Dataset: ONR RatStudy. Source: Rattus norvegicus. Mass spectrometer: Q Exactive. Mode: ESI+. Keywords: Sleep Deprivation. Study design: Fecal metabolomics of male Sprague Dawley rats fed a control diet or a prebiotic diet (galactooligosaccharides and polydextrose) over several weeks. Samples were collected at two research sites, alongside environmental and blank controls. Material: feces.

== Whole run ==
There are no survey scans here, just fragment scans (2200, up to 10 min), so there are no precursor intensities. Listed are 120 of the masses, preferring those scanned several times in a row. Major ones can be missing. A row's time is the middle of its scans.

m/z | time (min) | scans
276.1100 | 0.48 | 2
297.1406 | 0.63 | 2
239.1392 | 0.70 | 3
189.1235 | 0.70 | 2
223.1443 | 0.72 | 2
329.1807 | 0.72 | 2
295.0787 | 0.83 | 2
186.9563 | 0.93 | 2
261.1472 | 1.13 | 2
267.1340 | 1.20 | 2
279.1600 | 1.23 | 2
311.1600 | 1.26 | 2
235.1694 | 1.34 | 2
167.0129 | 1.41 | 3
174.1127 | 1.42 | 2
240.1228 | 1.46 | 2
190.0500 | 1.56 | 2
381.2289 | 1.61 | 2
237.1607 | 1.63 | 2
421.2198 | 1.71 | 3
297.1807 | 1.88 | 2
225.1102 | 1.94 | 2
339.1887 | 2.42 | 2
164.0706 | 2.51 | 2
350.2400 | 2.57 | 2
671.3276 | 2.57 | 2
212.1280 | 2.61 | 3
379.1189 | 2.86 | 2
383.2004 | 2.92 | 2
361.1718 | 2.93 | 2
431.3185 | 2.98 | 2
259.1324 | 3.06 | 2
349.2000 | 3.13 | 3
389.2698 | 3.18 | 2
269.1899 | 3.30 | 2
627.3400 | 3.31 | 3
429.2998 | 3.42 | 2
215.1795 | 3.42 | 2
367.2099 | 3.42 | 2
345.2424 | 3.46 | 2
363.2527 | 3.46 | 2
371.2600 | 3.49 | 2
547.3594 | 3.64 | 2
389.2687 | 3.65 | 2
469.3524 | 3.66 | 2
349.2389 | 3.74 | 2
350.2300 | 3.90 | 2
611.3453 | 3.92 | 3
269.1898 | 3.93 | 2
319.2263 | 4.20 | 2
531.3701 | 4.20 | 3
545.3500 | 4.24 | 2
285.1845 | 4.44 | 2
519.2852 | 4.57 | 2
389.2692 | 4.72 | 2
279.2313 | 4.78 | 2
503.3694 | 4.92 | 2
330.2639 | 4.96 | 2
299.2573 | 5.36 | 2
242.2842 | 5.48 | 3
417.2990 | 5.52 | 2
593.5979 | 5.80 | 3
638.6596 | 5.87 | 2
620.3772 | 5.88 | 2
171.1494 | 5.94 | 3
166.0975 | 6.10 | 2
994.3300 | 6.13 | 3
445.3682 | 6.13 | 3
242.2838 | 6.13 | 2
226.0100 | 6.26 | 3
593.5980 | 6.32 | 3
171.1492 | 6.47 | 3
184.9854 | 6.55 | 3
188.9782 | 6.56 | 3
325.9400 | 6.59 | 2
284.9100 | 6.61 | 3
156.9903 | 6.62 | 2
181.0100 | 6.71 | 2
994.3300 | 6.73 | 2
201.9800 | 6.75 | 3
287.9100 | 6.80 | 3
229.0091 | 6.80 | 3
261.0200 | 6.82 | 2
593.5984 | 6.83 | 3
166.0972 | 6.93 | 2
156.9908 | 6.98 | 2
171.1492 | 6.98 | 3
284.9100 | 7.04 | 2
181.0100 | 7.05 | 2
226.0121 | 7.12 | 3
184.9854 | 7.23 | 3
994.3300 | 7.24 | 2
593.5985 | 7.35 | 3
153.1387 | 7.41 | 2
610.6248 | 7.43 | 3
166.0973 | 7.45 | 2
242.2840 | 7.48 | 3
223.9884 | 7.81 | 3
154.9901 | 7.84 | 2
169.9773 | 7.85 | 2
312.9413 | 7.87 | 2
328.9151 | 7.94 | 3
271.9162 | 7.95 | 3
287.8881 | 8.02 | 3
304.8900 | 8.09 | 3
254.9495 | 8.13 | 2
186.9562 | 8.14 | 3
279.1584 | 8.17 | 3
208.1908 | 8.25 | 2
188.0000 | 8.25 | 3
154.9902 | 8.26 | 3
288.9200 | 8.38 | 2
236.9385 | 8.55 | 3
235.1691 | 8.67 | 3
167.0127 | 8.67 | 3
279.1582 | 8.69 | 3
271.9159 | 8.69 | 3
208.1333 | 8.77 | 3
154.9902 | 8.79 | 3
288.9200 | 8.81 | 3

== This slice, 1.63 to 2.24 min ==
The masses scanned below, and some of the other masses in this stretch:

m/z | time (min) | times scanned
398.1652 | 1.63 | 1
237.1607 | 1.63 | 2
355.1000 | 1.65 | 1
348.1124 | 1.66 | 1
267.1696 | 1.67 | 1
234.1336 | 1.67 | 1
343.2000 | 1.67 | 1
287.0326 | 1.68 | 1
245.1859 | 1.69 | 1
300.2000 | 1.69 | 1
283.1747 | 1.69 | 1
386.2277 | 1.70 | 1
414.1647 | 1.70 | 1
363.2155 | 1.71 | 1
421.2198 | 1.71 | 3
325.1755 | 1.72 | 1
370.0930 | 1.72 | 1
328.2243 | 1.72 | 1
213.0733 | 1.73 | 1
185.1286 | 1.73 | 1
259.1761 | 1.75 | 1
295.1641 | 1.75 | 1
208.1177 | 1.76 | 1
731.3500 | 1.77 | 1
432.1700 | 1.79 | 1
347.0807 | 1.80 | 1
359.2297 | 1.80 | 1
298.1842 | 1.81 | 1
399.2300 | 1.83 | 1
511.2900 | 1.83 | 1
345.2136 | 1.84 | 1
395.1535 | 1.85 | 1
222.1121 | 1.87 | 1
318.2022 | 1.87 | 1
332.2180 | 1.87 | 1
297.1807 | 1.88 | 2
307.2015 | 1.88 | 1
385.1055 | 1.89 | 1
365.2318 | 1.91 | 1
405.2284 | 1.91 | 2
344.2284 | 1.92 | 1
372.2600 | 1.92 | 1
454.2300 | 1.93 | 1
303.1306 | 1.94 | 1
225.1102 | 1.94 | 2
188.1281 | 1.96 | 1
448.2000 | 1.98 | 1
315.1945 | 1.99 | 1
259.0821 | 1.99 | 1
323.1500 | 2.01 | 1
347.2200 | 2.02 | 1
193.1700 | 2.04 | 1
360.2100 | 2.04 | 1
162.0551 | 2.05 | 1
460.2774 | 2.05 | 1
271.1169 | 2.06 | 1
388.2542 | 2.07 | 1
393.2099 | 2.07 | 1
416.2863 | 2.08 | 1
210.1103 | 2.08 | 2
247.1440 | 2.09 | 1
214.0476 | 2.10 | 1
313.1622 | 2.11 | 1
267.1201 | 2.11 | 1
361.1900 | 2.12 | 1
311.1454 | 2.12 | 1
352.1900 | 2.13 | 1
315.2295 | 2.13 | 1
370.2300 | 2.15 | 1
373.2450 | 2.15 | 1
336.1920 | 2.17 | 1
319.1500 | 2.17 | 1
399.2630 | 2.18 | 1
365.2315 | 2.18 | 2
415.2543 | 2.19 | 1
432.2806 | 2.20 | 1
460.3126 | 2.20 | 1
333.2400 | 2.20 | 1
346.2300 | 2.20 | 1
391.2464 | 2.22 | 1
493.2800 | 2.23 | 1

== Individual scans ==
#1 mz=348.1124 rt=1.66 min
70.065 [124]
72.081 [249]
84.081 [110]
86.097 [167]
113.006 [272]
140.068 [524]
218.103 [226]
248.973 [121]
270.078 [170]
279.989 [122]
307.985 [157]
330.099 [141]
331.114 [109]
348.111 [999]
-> Low-mass fragments fit 86.097 C5H12N+, 84.081 C5H10N+, 72.081 C4H10N+, 70.065 C4H8N+. Commonly read as 86.097 (leucine or isoleucine immonium), 84.081 (lysine or pipecolate immonium), 70.065 (proline immonium), though other structures fit. No formula scored well. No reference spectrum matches.

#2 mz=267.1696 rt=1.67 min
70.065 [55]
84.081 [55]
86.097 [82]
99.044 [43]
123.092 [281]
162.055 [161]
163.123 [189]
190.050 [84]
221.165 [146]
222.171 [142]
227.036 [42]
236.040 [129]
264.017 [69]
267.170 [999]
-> [M+Na]+ of C12H24N2O3; a weak lead is Leucylleucine, CC(C)CC(N)C(=O)NC(CC(C)C)C(=O)O or something close to it. Confidence 0.62. Class: Carboxylic acids and derivatives. This ion alone may not settle the call.
Annotated peaks:
70.065 = C4H8N+
84.081 = C5H10N+
86.097 = C5H12N+
99.044 = C5H7O2+
123.092 = C7H11N2+
163.123 = C10H15N2+
267.170 = C12H24N2NaO3+ (precursor)

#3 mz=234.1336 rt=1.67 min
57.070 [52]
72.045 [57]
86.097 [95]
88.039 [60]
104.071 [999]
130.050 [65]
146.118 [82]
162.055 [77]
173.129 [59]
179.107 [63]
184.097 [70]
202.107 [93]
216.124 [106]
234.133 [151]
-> [M+H]+ of C10H19NO5; best candidate, uncertain: Methyl pantothenate, COC(=O)CCNC(=O)C(O)C(C)(C)CO. Confidence 0.62.
Annotated peaks:
57.070 = C4H9+
72.045 = C3H6NO+
86.097 = C5H12N+
88.039 = C3H6NO2+
104.071 = C4H10NO2+
130.050 = C5H8NO3+
146.118 = C7H16NO2+ loss of C3H4O3
184.097 = C9H14NO3+
202.107 = C9H16NO4+ loss of CH4O
216.124 = C10H18NO4+ loss of H2O
234.133 = C10H20NO5+ (precursor)
Chance of each structure for C10H19NO5 [M+H]+:
0.62 Methyl pantothenate, COC(=O)CCNC(=O)C(O)C(C)(C)CO
0.38 not listed

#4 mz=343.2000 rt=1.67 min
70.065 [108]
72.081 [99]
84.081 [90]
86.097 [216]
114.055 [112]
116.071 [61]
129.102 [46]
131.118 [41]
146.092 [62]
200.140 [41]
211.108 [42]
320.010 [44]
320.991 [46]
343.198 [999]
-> C15H27N4O5+; most likely C15H26N4O5 as [M+H]+. No structure assigned. Confidence 0.83. Class: Carboxylic acids and derivatives. A better scan would help confirm this.
Annotated peaks:
70.065 = C4H8N+
72.081 = C4H10N+
84.081 = C5H10N+
86.097 = C5H12N+
114.055 = C5H8NO2+
116.071 = C5H10NO2+
129.102 = C6H13N2O+
131.118 = C6H15N2O+
146.092 = C5H12N3O2+
200.140 = C9H18N3O2+
211.108 = C10H15N2O3+
343.198 = C15H27N4O5+ (precursor)
Chance of each structure for C15H26N4O5 [M+H]+:
0.11 Asn-Ile-Pro, CCC(C)C(NC(=O)C(N)CC(N)=O)C(=O)N1CCCC1C(=O)O
0.03 Asn-Leu-Pro, CC(C)CC(NC(=O)C(N)CC(N)=O)C(=O)N1CCCC1C(=O)O
0.86 not listed

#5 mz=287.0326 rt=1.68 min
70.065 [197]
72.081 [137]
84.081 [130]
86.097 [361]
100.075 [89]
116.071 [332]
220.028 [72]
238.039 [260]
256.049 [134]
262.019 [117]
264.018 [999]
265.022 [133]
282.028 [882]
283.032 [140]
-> Low-mass fragments fit 86.097 C5H12N+, 84.081 C5H10N+, 72.081 C4H10N+, 70.065 C4H8N+. Commonly read as 86.097 (leucine or isoleucine immonium), 70.065 (proline immonium), though other structures fit. No formula scored well. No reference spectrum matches.

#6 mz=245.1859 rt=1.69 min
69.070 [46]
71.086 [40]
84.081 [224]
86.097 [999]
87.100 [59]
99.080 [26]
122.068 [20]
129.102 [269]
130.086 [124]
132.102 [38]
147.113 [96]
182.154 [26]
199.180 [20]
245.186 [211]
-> Elutes with scan 2, and together they fit one molecule, C12H24N2O3, as [M+Na]+ there and [M+H]+ here. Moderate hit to Leucylleucine, O=C(NC(CC(C)C)C(=O)O)C(N)CC(C)C; C12H24N2O3 as [M+H]+. The formula is firmer than the structure. Could also be H-Leu-Ile-OH (CCC(C)C(NC(=O)C(N)CC(C)C)C(=O)O). Belongs to Carboxylic acids and derivatives.
Annotated peaks:
86.097 = C5H12N+
132.102 = C6H14NO2+
147.113 = C6H15N2O2+ loss of C6H10O
199.180 = C11H23N2O+ loss of CH2O2
245.186 = C12H25N2O3+ (precursor)

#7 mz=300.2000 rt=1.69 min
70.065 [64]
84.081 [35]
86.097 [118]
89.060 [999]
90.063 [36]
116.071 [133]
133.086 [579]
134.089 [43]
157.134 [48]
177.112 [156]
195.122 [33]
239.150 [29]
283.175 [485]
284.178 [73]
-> Hexaethylene glycol, OCCOCCOCCOCCOCCOCCO; C12H26O7, [M+NH4]+. No standard was run. Confidence 0.92. Class: Organooxygen compounds.
Annotated peaks:
89.060 = C4H9O2+
133.086 = C6H13O3+
283.175 = C12H27O7+ loss of NH3
Chance of each structure for C12H26O7 [M+NH4]+:
0.92 Hexaethylene glycol, OCCOCCOCCOCCOCCOCCO
0.08 not listed

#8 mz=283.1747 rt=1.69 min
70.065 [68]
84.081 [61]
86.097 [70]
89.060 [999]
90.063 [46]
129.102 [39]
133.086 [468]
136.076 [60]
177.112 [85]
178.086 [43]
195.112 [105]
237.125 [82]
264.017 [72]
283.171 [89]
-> Comes out with scan 7, and the two masses fit one molecule, C12H26O7, as [M+NH4]+ there and [M+H]+ here. [M+H]+ of C12H26O7; best candidate, uncertain: Hexaethylene glycol, OCCOCCOCCOCCOCCOCCO. A better scan would help confirm this. Confidence 0.50.
Annotated peaks:
89.060 = C4H9O2+
133.086 = C6H13O3+
177.112 = C8H17O4+
Chance of each structure for C12H26O7 [M+H]+:
0.50 Hexaethylene glycol, OCCOCCOCCOCCOCCOCCO
0.50 not listed

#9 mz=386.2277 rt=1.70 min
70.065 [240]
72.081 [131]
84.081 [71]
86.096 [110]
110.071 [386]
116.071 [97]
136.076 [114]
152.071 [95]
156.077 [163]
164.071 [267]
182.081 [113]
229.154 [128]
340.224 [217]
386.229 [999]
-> Tentative composition C18H32N3O6+. Confidence 0.74.
Annotated peaks:
70.065 = C4H8N+
72.081 = C4H10N+
84.081 = C5H10N+
86.096 = C5H12N+
110.071 = C5H8N3+
116.071 = C5H10NO2+
136.076 = C8H10NO+
152.071 = C8H10NO2+
156.077 = C6H10N3O2+
164.071 = C9H10NO2+
182.081 = C9H12NO3+
229.154 = C11H21N2O3+
340.224 = C17H30N3O4+ loss of CH2O2
386.229 = C18H32N3O6+ (precursor)

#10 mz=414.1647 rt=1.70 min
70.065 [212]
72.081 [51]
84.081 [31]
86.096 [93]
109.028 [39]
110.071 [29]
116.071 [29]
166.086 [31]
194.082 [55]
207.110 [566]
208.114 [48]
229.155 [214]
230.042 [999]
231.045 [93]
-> Tentative composition C19H25N3NaO6+. This ion alone may not settle the call. Confidence 0.68.
Annotated peaks:
70.065 = C4H8N+
72.081 = C4H10N+
86.096 = C5H12N+
194.082 = C10H12NO3+
207.110 = C9H16N2NaO2+

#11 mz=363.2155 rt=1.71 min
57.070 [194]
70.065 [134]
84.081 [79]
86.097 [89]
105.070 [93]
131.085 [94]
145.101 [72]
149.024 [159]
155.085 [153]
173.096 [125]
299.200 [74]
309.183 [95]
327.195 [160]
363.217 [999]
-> Neutral losses: 2 H2O to 327.195, 3 H2O to 309.183, CH2O2 + H2O to 299.200. Low-mass fragments fit 155.085 C12H11+, 145.101 C11H13+, 131.085 C10H11+, 105.070 C8H9+, 86.097 C5H12N+, 84.081 C5H10N+, 70.065 C4H8N+, 57.070 C4H9+. Commonly read as 86.097 (leucine or isoleucine immonium), 84.081 (lysine or pipecolate immonium), 70.065 (proline immonium), though other structures fit. No formula scored well. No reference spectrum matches.

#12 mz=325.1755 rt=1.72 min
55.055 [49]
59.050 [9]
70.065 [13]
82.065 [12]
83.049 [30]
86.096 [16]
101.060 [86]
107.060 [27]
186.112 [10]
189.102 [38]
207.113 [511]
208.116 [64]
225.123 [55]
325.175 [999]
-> The ion is C16H25N2O5+. A better scan would help confirm this. Confidence 0.96.
Annotated peaks:
55.055 = C4H7+
83.049 = C5H7O+
101.060 = C5H9O2+
107.060 = C6H7N2+
189.102 = C11H13N2O+
207.113 = C11H15N2O2+
225.123 = C11H17N2O3+
325.175 = C16H25N2O5+ (precursor)

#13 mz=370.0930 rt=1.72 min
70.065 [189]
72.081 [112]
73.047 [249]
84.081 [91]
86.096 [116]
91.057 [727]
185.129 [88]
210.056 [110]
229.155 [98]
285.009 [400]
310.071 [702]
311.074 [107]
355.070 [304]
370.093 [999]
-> Neutral losses: C2H4O2 to 310.071. Low-mass fragments fit 86.096 C5H12N+, 84.081 C5H10N+, 72.081 C4H10N+, 70.065 C4H8N+. Commonly read as 86.096 (leucine or isoleucine immonium), 70.065 (proline immonium), though other structures fit. No formula scored well. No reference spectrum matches.

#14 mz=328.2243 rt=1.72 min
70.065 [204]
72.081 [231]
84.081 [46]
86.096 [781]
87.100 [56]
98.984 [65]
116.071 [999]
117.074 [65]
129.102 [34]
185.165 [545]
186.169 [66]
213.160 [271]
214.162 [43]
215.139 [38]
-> C16H30N3O4+; most likely C16H29N3O4 as [M+H]+. No structure assigned. Confidence 0.99. Class: Carboxylic acids and derivatives.
Annotated peaks:
70.065 = C4H8N+
72.081 = C4H10N+
84.081 = C5H10N+
86.096 = C5H12N+
116.071 = C5H10NO2+
185.165 = C10H21N2O+
213.160 = C11H21N2O2+
Chance of each structure for C16H29N3O4 [M+H]+:
0.10 Ile-Val-Pro, CCC(C)C(N)C(=O)NC(C(=O)N1CCCC1C(=O)O)C(C)C
0.08 Val-Ile-Pro, CCC(C)C(NC(=O)C(N)C(C)C)C(=O)N1CCCC1C(=O)O
0.06 Leu-Val-Pro, CC(C)CC(N)C(=O)NC(C(=O)N1CCCC1C(=O)O)C(C)C
0.04 Val-Leu-Pro, CC(C)CC(NC(=O)C(N)C(C)C)C(=O)N1CCCC1C(=O)O
0.72 not listed

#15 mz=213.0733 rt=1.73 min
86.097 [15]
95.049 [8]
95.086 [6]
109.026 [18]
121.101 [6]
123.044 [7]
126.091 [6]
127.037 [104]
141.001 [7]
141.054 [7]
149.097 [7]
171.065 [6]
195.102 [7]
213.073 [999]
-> No formula scored well. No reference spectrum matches.

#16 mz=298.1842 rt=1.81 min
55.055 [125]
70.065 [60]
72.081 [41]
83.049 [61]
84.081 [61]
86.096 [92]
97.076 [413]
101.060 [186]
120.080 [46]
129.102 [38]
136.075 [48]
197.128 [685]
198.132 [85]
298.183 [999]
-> Tentative composition C15H25N2O4+. What was isolated is the M+1 isotope of that ion. Confidence 0.52.

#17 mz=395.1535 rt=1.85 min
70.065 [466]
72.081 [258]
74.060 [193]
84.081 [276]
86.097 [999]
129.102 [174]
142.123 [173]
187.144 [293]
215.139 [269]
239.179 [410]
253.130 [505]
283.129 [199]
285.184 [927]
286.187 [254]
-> Low-mass fragments fit 86.097 C5H12N+, 84.081 C5H10N+, 74.060 C3H8NO+, 72.081 C4H10N+, 70.065 C4H8N+. Commonly read as 86.097 (leucine or isoleucine immonium), 84.081 (lysine or pipecolate immonium), 70.065 (proline immonium), though other structures fit. No formula scored well. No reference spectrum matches.

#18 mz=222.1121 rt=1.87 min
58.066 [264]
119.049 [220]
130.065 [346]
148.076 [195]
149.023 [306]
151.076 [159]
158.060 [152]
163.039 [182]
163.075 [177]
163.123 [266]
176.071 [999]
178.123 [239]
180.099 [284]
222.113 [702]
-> The ion is C12H16NO3+. Confidence 0.98.
Annotated peaks:
58.066 = C3H8N+
119.049 = C8H7O+
130.065 = C9H8N+ loss of C3H8O3
148.076 = C9H10NO+ loss of C3H6O2
149.023 = C8H5O3+ loss of C4H11N
151.076 = C9H11O2+ loss of C3H5NO
158.060 = C10H8NO+
163.039 = C9H7O3+ loss of C3H9N
163.075 = C10H11O2+ loss of C2H5NO
176.071 = C10H10NO2+ loss of C2H6O
178.123 = C11H16NO+ loss of CO2
222.113 = C12H16NO3+ (precursor)

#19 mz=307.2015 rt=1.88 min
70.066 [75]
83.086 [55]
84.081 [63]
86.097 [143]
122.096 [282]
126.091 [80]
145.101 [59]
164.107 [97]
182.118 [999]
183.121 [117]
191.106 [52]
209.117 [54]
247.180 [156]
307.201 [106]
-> Tentative composition C17H27N2O3+. Confidence 0.51.
Annotated peaks:
70.066 = C4H8N+
83.086 = C6H11+
84.081 = C5H10N+
86.097 = C5H12N+
122.096 = C8H12N+
126.091 = C7H12NO+
145.101 = C11H13+
164.107 = C10H14NO+
182.118 = C10H16NO2+
191.106 = C12H15O2+
209.117 = C12H17O3+ loss of C5H10N2
247.180 = C15H23N2O+ loss of C2H4O2
307.201 = C17H27N2O3+ (precursor)

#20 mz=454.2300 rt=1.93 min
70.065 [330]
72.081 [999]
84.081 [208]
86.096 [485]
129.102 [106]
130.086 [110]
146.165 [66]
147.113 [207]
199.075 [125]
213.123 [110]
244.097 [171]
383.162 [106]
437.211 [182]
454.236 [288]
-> Low-mass fragments fit 146.165 C7H20N3+, 86.096 C5H12N+, 84.081 C5H10N+, 72.081 C4H10N+, 70.065 C4H8N+. Commonly read as 86.096 (leucine or isoleucine immonium), 84.081 (lysine or pipecolate immonium), 70.065 (proline immonium), though other structures fit. Tentative formulas, best first: C20H32N5O7+ 0.08. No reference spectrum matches.

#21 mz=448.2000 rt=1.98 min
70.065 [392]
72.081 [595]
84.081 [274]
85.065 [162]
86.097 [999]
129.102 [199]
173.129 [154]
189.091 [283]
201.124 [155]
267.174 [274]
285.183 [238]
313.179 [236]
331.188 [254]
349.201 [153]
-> Low-mass fragments fit 86.097 C5H12N+, 84.081 C5H10N+, 72.081 C4H10N+, 70.065 C4H8N+. Commonly read as 86.097 (leucine or isoleucine immonium), 84.081 (lysine or pipecolate immonium), 70.065 (proline immonium), though other structures fit. No formula scored well. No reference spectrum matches.

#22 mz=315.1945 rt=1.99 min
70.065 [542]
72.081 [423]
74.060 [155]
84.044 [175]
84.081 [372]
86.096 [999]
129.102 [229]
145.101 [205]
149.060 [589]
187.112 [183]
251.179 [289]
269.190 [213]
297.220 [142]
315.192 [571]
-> Neutral losses: CH2O2 to 269.190, CH2O2 + H2O to 251.179. Low-mass fragments fit 145.101 C11H13+, 86.096 C5H12N+, 84.081 C5H10N+, 84.044 C4H6NO+, 74.060 C3H8NO+, 72.081 C4H10N+, 70.065 C4H8N+. Commonly read as 86.096 (leucine or isoleucine immonium), 84.081 (lysine or pipecolate immonium), 84.044 (glutamate or glutamine fragment), though other structures fit. No formula scored well. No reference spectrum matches.

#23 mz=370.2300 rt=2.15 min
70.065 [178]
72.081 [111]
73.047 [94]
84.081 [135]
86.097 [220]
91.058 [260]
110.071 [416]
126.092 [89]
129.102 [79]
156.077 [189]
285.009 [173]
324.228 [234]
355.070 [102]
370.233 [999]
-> Tentative composition C18H32N3O5+. Confidence 0.77.
Annotated peaks:
70.065 = C4H8N+
72.081 = C4H10N+
84.081 = C5H10N+
86.097 = C5H12N+
110.071 = C5H8N3+
126.092 = C7H12NO+
129.102 = C6H13N2O+
156.077 = C6H10N3O2+
324.228 = C17H30N3O3+ loss of CH2O2
370.233 = C18H32N3O5+ (precursor)

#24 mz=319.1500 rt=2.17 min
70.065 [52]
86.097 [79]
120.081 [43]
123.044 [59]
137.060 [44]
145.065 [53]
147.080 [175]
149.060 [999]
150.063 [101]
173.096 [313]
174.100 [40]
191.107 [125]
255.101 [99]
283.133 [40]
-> Tentative composition C13H23N2O7+. The call may need more than this one scan. Confidence 0.58.
Annotated peaks:
70.065 = C4H8N+
86.097 = C5H12N+
120.081 = C8H10N+
123.044 = C7H7O2+
137.060 = C8H9O2+
145.065 = C10H9O+
147.080 = C10H11O+
149.060 = C9H9O2+
173.096 = C12H13O+
191.107 = C12H15O2+

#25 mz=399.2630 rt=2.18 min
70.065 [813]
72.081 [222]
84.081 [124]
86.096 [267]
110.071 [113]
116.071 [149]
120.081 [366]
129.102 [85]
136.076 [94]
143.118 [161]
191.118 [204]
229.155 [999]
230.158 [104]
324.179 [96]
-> [M+H]+ of C19H34N4O5; a weak lead is CCC(C)C(NC(=O)C1CCCN1C(=O)C(NC(=O)C(C)N)C(C)C)C(=O)O or something close to it. Confidence 0.52.
Annotated peaks:
70.065 = C4H8N+
72.081 = C4H10N+
84.081 = C5H10N+
86.096 = C5H12N+
110.071 = C5H8N3+
116.071 = C5H10NO2+
120.081 = C8H10N+
129.102 = C6H13N2O+
136.076 = C8H10NO+
143.118 = C7H15N2O+
191.118 = C11H15N2O+
229.155 = C11H21N2O3+
324.179 = C17H26NO5+ loss of C2H9N3
Chance of each structure for C19H34N4O5 [M+H]+:
0.12 CCC(C)C(NC(=O)C1CCCN1C(=O)C(NC(=O)C(C)N)C(C)C)C(=O)O
0.04 CCC(C)C(NC(=O)C1CCCN1C(=O)C(C)NC(=O)C(N)C(C)C)C(=O)O (in silico)
0.84 not listed

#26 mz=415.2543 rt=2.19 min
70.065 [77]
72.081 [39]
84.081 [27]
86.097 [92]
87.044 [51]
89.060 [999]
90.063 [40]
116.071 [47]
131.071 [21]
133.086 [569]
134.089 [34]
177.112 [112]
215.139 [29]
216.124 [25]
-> [M+H]+ of C18H38O10, probably Nonaethylene glycol, OCCOCCOCCOCCOCCOCCOCCOCCOCCO. Confidence 0.74.
Annotated peaks:
87.044 = C4H7O2+
89.060 = C4H9O2+
133.086 = C6H13O3+
177.112 = C8H17O4+
Chance of each structure for C18H38O10 [M+H]+:
0.74 Nonaethylene glycol, OCCOCCOCCOCCOCCOCCOCCOCCOCCO
0.26 not listed

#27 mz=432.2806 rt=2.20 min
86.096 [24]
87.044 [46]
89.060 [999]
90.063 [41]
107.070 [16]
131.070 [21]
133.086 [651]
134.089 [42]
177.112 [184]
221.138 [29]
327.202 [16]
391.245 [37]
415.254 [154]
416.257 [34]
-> Elutes with scan 26, and the two masses fit one molecule, C18H38O10, as [M+H]+ there and [M+NH4]+ here. [M+NH4]+ of C18H38O10, probably Nonaethylene glycol, OCCOCCOCCOCCOCCOCCOCCOCCOCCO. Confidence 0.88. Class: Organooxygen compounds.
Annotated peaks:
87.044 = C4H7O2+
89.060 = C4H9O2+
133.086 = C6H13O3+
177.112 = C8H17O4+
415.254 = C18H39O10+ loss of NH3
Chance of each structure for C18H38O10 [M+NH4]+:
0.88 Nonaethylene glycol, OCCOCCOCCOCCOCCOCCOCCOCCOCCO
0.12 not listed

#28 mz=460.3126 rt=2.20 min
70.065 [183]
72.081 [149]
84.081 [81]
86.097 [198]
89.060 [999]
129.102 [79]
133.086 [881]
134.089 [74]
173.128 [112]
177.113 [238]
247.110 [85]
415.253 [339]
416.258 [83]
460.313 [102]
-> C20H46NO10+; most likely C20H42O10 as [M+NH4]+. No structure assigned. Confidence 0.78. Class: Organooxygen compounds.
Annotated peaks:
89.060 = C4H9O2+
133.086 = C6H13O3+
177.113 = C8H17O4+
415.253 = C18H39O10+ loss of C2H7N
460.313 = C20H46NO10+ (precursor)

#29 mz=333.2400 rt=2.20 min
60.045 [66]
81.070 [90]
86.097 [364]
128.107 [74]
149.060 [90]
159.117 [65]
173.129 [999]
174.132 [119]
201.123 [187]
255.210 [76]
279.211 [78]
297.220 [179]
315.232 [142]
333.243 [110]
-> Neutral losses: H2O to 315.232, 2 H2O to 297.220. Low-mass fragments fit 159.117 C12H15+, 86.097 C5H12N+, 81.070 C6H9+, 60.045 C2H6NO+. Commonly read as 86.097 (leucine or isoleucine immonium), though other structures fit. Tentative formulas, best first: C16H33N2O5+ 0.09. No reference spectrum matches.

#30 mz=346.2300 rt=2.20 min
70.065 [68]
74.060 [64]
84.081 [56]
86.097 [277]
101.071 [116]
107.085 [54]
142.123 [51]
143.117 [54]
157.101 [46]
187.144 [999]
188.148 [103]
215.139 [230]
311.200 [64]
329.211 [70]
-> C16H32N3O5+; most likely C16H31N3O5 as [M+H]+. No structure assigned. A better scan would help confirm this. Confidence 0.79.
Annotated peaks:
70.065 = C4H8N+
74.060 = C3H8NO+
84.081 = C5H10N+
86.097 = C5H12N+
101.071 = C4H9N2O+
107.085 = C8H11+
142.123 = C8H16NO+
143.117 = C7H15N2O+
157.101 = C12H13+
187.144 = C9H19N2O2+
215.139 = C10H19N2O3+
Chance of each structure for C16H31N3O5 [M+H]+:
0.09 Thr-Ile-Ile, CCC(C)C(NC(=O)C(NC(=O)C(N)C(C)O)C(C)CC)C(=O)O
0.05 Thr-Ile-Leu, CCC(C)C(NC(=O)C(N)C(C)O)C(=O)NC(CC(C)C)C(=O)O
0.04 Thr-Leu-Ile, CCC(C)C(NC(=O)C(CC(C)C)NC(=O)C(N)C(C)O)C(=O)O
0.82 not listed

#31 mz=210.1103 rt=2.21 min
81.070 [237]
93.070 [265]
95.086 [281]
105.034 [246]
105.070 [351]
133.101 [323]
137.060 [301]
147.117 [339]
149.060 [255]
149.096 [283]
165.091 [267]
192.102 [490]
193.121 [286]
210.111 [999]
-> C11H16NO3+; most likely C11H15NO3 as [M+H]+. No structure assigned. A better scan would help confirm this. Confidence 0.81.
Annotated peaks:
81.070 = C6H9+
93.070 = C7H9+
95.086 = C7H11+
105.034 = C7H5O+
105.070 = C8H9+
133.101 = C10H13+ loss of CH3NO3
137.060 = C8H9O2+ loss of C3H7NO
149.060 = C9H9O2+ loss of C2H7NO
149.096 = C10H13O+ loss of CH3NO2
165.091 = C10H13O2+ loss of CH3NO
192.102 = C11H14NO2+ loss of H2O
210.111 = C11H16NO3+ (precursor)
Chance of each structure for C11H15NO3 [M+H]+:
0.47 N,N-bis(2-hydroxyethyl)benzamide, O=C(c1ccccc1)N(CCO)CCO
0.53 not listed

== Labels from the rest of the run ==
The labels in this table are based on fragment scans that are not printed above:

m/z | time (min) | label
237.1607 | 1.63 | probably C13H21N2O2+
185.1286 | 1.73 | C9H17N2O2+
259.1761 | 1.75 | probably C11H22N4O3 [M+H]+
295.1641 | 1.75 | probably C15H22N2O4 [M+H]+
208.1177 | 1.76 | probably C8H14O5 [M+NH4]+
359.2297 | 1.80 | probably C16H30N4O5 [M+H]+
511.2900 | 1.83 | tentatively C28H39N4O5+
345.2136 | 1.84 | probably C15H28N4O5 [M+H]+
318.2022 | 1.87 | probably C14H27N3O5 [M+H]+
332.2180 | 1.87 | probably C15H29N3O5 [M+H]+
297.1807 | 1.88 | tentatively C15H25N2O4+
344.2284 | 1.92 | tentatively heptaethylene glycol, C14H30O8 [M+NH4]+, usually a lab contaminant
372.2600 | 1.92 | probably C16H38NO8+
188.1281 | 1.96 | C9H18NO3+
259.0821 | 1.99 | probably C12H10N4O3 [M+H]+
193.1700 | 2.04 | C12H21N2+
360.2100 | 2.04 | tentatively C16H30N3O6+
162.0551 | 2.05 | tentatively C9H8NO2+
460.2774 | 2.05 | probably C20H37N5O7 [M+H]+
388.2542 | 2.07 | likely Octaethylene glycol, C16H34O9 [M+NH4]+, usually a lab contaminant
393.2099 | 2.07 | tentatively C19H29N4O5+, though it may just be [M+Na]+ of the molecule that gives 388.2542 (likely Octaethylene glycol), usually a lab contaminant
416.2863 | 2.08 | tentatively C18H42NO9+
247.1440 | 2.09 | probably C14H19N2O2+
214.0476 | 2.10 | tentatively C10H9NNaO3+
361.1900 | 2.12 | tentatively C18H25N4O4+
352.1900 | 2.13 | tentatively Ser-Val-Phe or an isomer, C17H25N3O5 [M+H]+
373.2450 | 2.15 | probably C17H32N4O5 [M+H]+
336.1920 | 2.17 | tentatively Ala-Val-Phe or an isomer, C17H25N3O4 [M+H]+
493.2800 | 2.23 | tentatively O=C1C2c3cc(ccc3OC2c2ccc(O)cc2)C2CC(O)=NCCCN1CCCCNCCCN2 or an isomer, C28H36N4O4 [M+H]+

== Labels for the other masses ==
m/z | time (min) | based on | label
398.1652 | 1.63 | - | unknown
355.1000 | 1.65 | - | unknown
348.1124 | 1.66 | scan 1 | unknown
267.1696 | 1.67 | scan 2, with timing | probably [M+Na]+ of the molecule that gives 245.1859 (tentatively Leucylleucine or an isomer)
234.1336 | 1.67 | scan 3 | tentatively Methyl pantothenate, C10H19NO5 [M+H]+
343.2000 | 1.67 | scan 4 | probably C15H26N4O5 [M+H]+
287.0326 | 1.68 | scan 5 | unknown
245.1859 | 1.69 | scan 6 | tentatively Leucylleucine or an isomer, C12H24N2O3 [M+H]+
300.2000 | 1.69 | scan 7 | Hexaethylene glycol, C12H26O7 [M+NH4]+, usually a lab contaminant
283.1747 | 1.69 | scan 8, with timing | probably [M+H]+ of the molecule that gives 300.2000 (Hexaethylene glycol), usually a lab contaminant
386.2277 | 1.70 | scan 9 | tentatively C18H32N3O6+
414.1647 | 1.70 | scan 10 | tentatively C19H25N3NaO6+
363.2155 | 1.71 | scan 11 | unknown
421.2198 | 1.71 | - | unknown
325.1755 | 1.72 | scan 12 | probably C16H25N2O5+
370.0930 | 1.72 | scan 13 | unknown
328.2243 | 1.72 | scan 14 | probably C16H29N3O4 [M+H]+
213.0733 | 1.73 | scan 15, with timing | probably [M+Na]+ of the molecule that gives 208.1177 (C8H14O5)
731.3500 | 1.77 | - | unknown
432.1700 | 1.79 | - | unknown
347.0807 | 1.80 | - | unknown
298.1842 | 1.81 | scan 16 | perhaps an isotope peak of C15H25N2O4+
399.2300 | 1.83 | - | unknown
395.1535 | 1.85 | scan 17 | unknown
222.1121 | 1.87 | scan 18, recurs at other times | C12H16NO3+ (perhaps background, or a peak's tail)
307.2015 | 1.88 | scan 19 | tentatively C17H27N2O3+
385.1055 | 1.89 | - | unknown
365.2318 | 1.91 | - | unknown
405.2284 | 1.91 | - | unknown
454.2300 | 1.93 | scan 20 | unknown
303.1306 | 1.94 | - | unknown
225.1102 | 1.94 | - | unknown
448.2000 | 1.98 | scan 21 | unknown
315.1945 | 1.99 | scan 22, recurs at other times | unknown (perhaps background, or a peak's tail)
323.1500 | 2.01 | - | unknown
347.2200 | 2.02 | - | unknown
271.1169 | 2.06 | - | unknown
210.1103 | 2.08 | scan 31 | probably C11H15NO3 [M+H]+
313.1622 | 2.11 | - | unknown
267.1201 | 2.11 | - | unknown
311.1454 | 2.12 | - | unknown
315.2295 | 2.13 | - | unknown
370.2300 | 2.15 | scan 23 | tentatively C18H32N3O5+
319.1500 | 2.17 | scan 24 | tentatively C13H23N2O7+
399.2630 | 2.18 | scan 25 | tentatively CCC(C)C(NC(=O)C1CCCN1C(=O)C(NC(=O)C(C)N)C(C)C)C(=O)O or an isomer, C19H34N4O5 [M+H]+
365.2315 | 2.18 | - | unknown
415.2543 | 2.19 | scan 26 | likely Nonaethylene glycol, C18H38O10 [M+H]+, usually a lab contaminant
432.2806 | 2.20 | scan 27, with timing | probably [M+NH4]+ of the molecule that gives 415.2543 (likely Nonaethylene glycol), usually a lab contaminant
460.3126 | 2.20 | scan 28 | probably C20H42O10 [M+NH4]+
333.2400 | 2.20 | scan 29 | unknown
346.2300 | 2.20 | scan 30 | probably C16H31N3O5 [M+H]+
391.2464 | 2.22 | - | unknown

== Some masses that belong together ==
- At 1.69 min, 2 masses probably come from one molecule, tentatively Leucylleucine or an isomer (C12H24N2O3): 245.1859 [M+H]+ and 267.1696 [M+Na]+.
- At 1.69 min, 2 masses probably come from one molecule, Hexaethylene glycol (C12H26O7), usually a lab contaminant: 300.2000 [M+NH4]+ and 283.1747 [M+H]+.
- At 1.76 min, 2 masses probably come from one molecule, C8H14O5: 208.1177 [M+NH4]+ and 213.0733 [M+Na]+.
- At 2.19 min, 2 masses probably come from one molecule, likely Nonaethylene glycol (C18H38O10), usually a lab contaminant: 415.2543 [M+H]+ and 432.2806 [M+NH4]+.